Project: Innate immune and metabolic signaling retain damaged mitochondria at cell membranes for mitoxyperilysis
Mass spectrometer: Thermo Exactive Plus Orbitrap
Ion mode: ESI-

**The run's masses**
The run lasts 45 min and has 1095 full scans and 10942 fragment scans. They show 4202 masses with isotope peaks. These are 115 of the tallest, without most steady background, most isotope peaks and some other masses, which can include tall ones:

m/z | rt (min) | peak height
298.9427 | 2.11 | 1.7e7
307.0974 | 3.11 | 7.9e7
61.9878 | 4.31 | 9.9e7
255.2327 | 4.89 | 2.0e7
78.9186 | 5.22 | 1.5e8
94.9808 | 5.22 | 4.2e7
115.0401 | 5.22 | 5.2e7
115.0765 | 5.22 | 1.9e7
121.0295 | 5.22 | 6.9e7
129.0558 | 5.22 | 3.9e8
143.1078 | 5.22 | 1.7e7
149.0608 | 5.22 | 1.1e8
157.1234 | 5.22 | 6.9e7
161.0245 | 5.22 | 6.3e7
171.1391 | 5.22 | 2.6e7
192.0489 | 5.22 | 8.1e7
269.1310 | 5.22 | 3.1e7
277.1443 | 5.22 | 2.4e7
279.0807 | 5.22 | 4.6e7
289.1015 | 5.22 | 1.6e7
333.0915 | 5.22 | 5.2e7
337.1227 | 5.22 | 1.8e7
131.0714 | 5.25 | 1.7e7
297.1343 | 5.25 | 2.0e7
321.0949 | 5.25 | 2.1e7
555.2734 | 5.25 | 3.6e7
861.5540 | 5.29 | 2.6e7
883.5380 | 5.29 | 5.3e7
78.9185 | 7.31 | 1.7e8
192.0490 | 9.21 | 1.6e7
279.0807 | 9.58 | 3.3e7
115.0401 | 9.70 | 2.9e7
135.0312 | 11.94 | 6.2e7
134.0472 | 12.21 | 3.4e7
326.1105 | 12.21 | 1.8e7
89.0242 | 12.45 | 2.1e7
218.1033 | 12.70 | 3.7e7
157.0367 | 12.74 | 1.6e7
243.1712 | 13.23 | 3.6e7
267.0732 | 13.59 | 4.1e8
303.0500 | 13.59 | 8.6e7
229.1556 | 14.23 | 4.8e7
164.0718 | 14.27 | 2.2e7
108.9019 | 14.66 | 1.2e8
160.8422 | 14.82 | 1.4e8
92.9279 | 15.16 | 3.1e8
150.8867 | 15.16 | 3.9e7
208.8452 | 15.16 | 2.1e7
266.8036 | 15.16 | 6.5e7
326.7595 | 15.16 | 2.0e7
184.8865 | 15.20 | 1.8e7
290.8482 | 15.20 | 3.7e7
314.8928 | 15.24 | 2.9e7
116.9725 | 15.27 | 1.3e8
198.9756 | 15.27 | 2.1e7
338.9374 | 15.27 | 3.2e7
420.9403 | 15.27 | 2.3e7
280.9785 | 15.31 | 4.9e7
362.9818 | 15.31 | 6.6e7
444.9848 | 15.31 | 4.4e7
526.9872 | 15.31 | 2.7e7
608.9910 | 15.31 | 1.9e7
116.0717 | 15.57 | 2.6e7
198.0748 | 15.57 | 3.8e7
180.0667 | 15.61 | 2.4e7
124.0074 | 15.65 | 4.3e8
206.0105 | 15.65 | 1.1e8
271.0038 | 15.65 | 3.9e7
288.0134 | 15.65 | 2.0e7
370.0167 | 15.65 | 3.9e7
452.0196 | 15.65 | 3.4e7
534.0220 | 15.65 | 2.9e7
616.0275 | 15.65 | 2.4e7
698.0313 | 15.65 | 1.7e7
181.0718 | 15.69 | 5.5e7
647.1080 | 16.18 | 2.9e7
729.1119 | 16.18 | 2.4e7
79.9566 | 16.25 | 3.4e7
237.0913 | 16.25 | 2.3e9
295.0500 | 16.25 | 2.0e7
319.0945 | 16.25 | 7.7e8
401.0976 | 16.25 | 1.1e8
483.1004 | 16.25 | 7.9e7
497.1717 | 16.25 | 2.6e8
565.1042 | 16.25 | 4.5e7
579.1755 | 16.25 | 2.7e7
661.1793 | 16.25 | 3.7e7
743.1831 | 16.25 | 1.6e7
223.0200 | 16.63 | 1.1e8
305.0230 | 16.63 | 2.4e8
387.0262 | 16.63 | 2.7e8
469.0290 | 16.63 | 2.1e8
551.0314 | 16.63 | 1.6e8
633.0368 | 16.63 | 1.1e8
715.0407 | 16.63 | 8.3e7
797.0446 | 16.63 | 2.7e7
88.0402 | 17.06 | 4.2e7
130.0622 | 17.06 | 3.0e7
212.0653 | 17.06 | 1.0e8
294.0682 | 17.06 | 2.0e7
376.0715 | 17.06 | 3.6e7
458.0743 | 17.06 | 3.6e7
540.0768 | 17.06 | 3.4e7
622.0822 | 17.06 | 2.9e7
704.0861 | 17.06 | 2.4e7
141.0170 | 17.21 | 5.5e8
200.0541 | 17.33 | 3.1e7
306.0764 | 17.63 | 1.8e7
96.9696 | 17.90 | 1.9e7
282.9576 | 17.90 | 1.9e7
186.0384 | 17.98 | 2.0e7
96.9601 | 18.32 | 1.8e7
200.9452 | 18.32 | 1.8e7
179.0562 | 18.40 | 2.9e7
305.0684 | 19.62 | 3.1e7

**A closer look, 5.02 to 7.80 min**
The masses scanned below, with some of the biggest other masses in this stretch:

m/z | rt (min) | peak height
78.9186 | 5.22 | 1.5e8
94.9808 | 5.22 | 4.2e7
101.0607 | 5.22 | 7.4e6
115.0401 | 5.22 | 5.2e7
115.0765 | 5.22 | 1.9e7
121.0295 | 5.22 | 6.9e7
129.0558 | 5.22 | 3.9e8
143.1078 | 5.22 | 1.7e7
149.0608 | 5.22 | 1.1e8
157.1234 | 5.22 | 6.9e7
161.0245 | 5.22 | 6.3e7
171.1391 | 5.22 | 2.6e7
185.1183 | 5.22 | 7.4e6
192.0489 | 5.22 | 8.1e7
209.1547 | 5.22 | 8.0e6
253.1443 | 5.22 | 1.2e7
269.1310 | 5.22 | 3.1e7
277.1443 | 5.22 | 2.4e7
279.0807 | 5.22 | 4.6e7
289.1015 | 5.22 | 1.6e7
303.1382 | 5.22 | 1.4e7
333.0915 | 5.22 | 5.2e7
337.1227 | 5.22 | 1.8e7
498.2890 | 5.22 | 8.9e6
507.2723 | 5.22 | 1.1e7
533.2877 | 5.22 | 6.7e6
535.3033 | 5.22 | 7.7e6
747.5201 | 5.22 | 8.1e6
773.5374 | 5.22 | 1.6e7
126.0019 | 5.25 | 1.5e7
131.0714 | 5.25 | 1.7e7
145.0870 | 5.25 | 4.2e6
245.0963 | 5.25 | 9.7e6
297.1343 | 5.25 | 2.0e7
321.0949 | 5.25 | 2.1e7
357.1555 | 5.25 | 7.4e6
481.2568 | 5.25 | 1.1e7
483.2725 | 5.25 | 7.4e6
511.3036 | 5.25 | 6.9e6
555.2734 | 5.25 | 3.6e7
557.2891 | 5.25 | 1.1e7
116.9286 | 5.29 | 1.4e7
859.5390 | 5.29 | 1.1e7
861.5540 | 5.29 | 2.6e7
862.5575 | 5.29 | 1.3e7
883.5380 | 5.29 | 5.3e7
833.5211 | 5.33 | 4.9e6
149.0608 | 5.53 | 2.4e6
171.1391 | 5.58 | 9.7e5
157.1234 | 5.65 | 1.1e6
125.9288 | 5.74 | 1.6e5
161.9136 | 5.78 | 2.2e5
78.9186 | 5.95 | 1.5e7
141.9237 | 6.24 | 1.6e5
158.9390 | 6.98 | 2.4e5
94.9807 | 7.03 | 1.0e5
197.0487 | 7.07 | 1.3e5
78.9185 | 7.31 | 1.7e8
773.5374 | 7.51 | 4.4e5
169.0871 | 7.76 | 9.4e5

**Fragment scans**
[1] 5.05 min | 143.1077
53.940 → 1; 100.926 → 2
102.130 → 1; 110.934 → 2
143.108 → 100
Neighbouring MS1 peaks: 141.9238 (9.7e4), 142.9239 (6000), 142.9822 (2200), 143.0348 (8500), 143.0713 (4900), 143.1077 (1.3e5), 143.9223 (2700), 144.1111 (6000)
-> Composition C8H15O2-; not identified further.

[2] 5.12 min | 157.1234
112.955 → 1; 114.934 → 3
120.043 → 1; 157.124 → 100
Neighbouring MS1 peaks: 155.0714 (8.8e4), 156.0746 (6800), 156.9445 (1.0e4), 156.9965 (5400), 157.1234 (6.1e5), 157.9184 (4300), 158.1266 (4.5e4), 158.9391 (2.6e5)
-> Ion formula probably C9H17O2-.

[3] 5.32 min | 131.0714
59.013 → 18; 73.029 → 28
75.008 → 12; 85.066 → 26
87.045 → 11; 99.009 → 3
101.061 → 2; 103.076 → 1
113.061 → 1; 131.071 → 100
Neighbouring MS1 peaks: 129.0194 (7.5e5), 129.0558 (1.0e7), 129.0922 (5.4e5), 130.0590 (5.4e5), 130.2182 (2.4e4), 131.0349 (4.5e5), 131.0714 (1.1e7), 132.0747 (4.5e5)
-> Composition C6H11O3-; not identified further.
Assigned peaks: 59.013: C2H3O2- loss of C4H8O | 73.029: C3H5O2- loss of C3H6O | 75.008: C2H3O3- loss of C4H8 | 85.066: C5H9O- loss of CH2O2 | 87.045: C4H7O2- loss of C2H4O | 101.061: C5H9O2- loss of CH2O | 103.076: C5H11O2- loss of CO | 131.071: precursor

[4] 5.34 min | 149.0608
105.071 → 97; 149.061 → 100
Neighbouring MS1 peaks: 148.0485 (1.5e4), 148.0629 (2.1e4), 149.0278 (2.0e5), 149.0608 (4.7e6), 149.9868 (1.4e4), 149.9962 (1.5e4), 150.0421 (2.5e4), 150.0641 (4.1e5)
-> Likely formula C9H10O2 ([M-H]-, ion C9H9O2-).
Assigned peaks: 105.071: C8H9- loss of CO2 | 149.061: precursor

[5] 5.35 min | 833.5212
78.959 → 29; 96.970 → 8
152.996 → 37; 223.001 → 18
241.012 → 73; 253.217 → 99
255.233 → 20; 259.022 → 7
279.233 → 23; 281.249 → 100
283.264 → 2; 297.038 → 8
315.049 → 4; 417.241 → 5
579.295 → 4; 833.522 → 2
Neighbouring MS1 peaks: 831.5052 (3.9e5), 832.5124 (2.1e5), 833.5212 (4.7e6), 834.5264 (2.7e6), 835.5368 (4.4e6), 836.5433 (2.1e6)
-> [M-H]- of PI 16:1_18:1, C43H79O13P (rule-based lipid annotation).
Assigned peaks: 78.959: O3P- | 96.970: H2O4P- | 152.996: C3H6O5P- | 223.001: C6H8O7P- | 241.012: C6H10O8P- | 253.217: C16H29O2- | 255.233: C16H31O2- | 259.022: C6H12O9P- | 279.233: C18H31O2- | 281.249: C18H33O2- | 297.038: C9H14O9P- | 315.049: C9H16O10P- | 417.241: C21H38O6P- | 579.295: C27H48O11P- | 833.522: precursor

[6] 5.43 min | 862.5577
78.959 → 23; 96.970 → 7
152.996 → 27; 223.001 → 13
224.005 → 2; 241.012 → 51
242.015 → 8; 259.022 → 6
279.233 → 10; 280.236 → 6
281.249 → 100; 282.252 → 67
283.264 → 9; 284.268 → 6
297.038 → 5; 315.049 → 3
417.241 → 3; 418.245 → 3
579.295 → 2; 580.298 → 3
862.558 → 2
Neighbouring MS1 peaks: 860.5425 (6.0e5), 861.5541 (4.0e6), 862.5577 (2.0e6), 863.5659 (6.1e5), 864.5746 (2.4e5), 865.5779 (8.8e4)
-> Probably PI 36:2, C45H83O13P, as [M-H]-. The selected precursor is its M+1 isotope peak.

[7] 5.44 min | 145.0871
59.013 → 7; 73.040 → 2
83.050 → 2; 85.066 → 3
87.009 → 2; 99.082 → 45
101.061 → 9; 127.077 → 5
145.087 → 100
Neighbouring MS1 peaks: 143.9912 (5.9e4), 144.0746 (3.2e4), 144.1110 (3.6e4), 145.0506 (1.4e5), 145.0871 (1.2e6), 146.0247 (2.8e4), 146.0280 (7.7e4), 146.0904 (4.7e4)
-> Composition C7H13O3-; not identified further.
Assigned peaks: 59.013: C2H3O2- loss of C5H10O | 83.050: C5H7O- loss of C2H6O2 | 85.066: C5H9O- loss of C2H4O2 | 87.009: C3H3O3- loss of C4H10 | 99.082: C6H11O- loss of CH2O2 | 101.061: C5H9O2- loss of C2H4O | 127.077: C7H11O2- loss of H2O | 145.087: precursor

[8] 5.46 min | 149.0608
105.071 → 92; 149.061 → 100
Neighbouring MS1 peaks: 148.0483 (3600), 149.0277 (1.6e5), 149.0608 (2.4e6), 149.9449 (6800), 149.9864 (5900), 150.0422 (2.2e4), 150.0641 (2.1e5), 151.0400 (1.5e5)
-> Likely formula C9H10O2 ([M-H]-, ion C9H9O2-). This scan alone may not settle the call.
Ranked candidates for C9H10O2 [M-H]-: 2,4-dimethylbenzoic acid, Cc1ccc(C(=O)O)c(C)c1 11% | Hydratropic acid, CC(C(=O)O)c1ccccc1 8% | 3,4-Dimethylbenzoic acid, Cc1ccc(C(=O)O)cc1C 4% | 2,5-dimethylbenzoic acid, Cc1ccc(C)c(C(=O)O)c1 3% | other 74%
Assigned peaks: 105.071: C8H9- loss of CO2 | 149.061: precursor

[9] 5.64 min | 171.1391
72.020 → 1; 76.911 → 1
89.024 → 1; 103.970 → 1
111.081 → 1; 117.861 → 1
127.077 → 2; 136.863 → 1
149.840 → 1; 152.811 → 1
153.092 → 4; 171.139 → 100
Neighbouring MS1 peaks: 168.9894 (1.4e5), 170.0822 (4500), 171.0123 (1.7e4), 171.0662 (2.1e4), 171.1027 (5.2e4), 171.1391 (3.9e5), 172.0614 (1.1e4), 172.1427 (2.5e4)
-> Ion formula probably C10H19O2-.

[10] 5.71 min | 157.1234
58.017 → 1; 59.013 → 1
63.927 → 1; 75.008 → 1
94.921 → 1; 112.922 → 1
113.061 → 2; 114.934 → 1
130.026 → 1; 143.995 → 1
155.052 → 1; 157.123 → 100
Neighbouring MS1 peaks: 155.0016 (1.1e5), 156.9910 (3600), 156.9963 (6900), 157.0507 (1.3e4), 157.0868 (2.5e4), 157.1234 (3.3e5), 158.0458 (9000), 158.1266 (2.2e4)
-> Likely formula C9H18O2 ([M-H]-, ion C9H17O2-).

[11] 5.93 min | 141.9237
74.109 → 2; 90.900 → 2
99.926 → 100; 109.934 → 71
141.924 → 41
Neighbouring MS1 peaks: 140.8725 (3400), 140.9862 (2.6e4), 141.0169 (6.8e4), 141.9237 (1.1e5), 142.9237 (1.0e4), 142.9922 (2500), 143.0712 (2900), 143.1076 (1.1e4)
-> Likely inorganic or metal-containing ion.

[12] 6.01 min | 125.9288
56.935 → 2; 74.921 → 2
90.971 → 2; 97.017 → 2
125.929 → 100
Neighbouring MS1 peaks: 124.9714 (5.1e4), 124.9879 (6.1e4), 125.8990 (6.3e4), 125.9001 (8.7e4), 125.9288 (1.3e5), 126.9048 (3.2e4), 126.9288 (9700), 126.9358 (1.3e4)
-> Likely inorganic or metal-containing ion. The spectrum may be mixed.

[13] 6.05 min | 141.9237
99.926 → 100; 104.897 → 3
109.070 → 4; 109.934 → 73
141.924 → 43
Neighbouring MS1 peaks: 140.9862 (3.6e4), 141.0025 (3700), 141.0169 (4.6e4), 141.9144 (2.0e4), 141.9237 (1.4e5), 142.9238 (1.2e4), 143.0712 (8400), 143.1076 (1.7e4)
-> Likely inorganic or metal-containing ion.

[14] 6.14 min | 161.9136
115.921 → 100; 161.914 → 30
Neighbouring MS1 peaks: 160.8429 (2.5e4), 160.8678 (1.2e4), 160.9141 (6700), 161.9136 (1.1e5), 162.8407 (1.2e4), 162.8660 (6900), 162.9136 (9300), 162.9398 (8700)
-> Likely inorganic or metal-containing ion.

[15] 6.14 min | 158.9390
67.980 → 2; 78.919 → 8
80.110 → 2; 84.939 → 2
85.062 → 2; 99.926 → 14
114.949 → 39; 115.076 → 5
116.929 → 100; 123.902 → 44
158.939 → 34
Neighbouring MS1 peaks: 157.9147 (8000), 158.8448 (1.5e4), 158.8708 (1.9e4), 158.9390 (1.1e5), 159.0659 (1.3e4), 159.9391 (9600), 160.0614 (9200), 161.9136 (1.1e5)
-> Likely inorganic or metal-containing ion.

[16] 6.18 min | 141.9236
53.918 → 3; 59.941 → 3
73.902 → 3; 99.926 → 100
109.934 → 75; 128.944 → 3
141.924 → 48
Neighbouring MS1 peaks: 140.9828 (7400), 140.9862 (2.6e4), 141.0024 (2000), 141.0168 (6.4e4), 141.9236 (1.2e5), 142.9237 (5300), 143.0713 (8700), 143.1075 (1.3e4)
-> Likely inorganic or metal-containing ion.

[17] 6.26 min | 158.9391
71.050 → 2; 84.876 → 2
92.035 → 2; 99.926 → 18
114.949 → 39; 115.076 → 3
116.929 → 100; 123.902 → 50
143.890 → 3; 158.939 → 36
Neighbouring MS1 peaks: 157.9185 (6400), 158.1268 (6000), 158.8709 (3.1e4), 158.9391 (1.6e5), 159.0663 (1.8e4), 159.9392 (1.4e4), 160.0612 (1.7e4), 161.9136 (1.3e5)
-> Likely inorganic or metal-containing ion.

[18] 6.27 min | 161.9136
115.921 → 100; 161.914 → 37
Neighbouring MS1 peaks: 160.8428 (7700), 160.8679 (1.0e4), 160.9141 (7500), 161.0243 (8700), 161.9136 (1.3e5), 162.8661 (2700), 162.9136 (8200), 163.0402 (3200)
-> Likely inorganic or metal-containing ion.

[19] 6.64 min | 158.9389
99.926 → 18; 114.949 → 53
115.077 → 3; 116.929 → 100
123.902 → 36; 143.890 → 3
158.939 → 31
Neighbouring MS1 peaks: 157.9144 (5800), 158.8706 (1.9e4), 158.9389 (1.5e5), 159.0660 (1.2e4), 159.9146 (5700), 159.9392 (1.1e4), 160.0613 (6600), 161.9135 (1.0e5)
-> Likely inorganic or metal-containing ion.

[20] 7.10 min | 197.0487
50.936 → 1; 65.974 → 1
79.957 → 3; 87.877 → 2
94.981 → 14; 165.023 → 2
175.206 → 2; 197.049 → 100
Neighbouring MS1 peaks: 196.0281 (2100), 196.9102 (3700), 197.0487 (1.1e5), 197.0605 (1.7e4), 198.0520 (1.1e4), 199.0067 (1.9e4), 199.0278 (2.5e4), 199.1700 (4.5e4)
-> Likely formula C6H14O5S ([M-H]-, ion C6H13O5S-).
Assigned peaks: 94.981: CH3O3S- loss of C5H10O2 | 165.023: C5H9O4S- loss of CH4O | 197.049: precursor

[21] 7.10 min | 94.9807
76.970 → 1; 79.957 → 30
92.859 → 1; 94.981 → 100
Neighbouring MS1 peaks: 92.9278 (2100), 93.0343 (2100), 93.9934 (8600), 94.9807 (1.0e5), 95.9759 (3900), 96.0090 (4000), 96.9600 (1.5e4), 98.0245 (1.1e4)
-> Likely formula CH4O3S ([M-H]-, ion CH3O3S-).
Ranked candidates for CH4O3S [M-H]-: Methanesulfonic acid, CS(=O)(=O)O 29% | methanesulfinoperoxoic acid, CS(=O)OO 8% | other 63%

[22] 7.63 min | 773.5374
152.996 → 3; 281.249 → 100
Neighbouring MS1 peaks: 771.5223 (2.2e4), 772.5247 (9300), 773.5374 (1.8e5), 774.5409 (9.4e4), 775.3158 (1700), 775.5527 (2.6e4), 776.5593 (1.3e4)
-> The fragments point to phosphatidylglycerol (or its isomer BMP): PG 18:1_18:1, C42H79O10P, [M-H]-.
Assigned peaks: 281.249: C18H33O2-

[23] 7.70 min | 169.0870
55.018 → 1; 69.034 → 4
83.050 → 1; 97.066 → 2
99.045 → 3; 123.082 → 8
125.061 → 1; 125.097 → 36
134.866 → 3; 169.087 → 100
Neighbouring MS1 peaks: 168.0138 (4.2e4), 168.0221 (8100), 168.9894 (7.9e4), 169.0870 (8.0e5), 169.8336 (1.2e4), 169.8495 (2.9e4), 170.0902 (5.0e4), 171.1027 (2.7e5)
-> The ion is best explained as C9H13O3-.
Assigned peaks: 69.034: C4H5O- loss of C5H8O2 | 97.066: C6H9O- loss of C3H4O2 | 99.045: C5H7O2- loss of C4H6O | 123.082: C8H11O- loss of CH2O2 | 125.097: C8H13O- loss of CO2 | 169.087: precursor

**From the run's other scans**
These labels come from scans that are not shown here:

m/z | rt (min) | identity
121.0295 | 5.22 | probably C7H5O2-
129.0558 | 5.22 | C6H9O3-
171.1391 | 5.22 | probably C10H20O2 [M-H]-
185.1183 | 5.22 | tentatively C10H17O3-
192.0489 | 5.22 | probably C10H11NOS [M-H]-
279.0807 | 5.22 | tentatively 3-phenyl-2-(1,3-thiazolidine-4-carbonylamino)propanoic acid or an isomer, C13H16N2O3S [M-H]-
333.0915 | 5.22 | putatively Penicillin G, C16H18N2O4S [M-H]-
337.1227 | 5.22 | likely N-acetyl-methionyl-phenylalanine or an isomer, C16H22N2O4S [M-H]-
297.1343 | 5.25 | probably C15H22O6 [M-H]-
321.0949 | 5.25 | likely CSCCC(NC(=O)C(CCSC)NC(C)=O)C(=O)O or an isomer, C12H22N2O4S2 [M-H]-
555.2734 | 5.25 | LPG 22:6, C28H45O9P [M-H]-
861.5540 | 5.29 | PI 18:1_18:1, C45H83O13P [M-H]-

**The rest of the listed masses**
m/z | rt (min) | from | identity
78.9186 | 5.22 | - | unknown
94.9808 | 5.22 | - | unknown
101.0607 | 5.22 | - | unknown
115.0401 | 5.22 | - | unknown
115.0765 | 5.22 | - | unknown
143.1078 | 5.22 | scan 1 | probably C8H15O2-
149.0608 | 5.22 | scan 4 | probably C9H10O2 [M-H]-
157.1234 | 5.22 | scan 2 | tentatively C9H17O2-
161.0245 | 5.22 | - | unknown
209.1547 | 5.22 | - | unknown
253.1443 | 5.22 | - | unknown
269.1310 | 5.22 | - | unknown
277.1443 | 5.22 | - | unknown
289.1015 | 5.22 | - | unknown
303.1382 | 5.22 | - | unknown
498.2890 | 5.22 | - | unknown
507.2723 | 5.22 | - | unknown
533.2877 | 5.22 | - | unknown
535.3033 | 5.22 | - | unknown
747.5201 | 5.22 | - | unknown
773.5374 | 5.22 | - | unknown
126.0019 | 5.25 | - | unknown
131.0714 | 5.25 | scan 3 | C6H11O3-
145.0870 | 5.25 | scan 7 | C7H13O3-
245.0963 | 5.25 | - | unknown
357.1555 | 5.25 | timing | probably [M+CH3COO]- of the molecule that gives 297.1343 (C15H22O6)
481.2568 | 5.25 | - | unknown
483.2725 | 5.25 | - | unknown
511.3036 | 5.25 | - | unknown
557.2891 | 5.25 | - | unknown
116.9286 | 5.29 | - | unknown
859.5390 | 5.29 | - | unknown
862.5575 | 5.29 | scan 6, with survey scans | probably an isotope peak of 861.5540
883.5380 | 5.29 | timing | probably [M+Na-2H]- of the molecule that gives 861.5540 (PI 18:1_18:1)
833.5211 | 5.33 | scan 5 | PI 16:1_18:1, C43H79O13P [M-H]-
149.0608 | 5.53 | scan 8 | probably C9H10O2 [M-H]-
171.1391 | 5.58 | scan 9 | tentatively C10H19O2-
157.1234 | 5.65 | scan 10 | probably C9H18O2 [M-H]-
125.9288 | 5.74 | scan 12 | probably an inorganic or metal-containing ion
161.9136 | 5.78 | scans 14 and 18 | probably an inorganic or metal-containing ion
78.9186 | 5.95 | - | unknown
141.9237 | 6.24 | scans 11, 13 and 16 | probably an inorganic or metal-containing ion
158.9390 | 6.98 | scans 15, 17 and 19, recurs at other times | probably an inorganic or metal-containing ion (perhaps background, or a peak's tail)
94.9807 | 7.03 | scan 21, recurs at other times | probably CH4O3S [M-H]- (perhaps background, or a peak's tail)
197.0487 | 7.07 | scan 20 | probably C6H14O5S [M-H]-
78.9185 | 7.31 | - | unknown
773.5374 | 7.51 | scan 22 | PG 18:1_18:1 or its isomer BMP, C42H79O10P [M-H]-
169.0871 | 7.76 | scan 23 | C9H13O3-

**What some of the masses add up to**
- At 5.25 min, 2 masses probably come from one molecule, C15H22O6: 297.1343 [M-H]- and 357.1555 [M+CH3COO]-.
- At 5.29 min, 2 masses probably come from one molecule, PI 18:1_18:1 (C45H83O13P): 861.5540 [M-H]- and 883.5380 [M+Na-2H]-.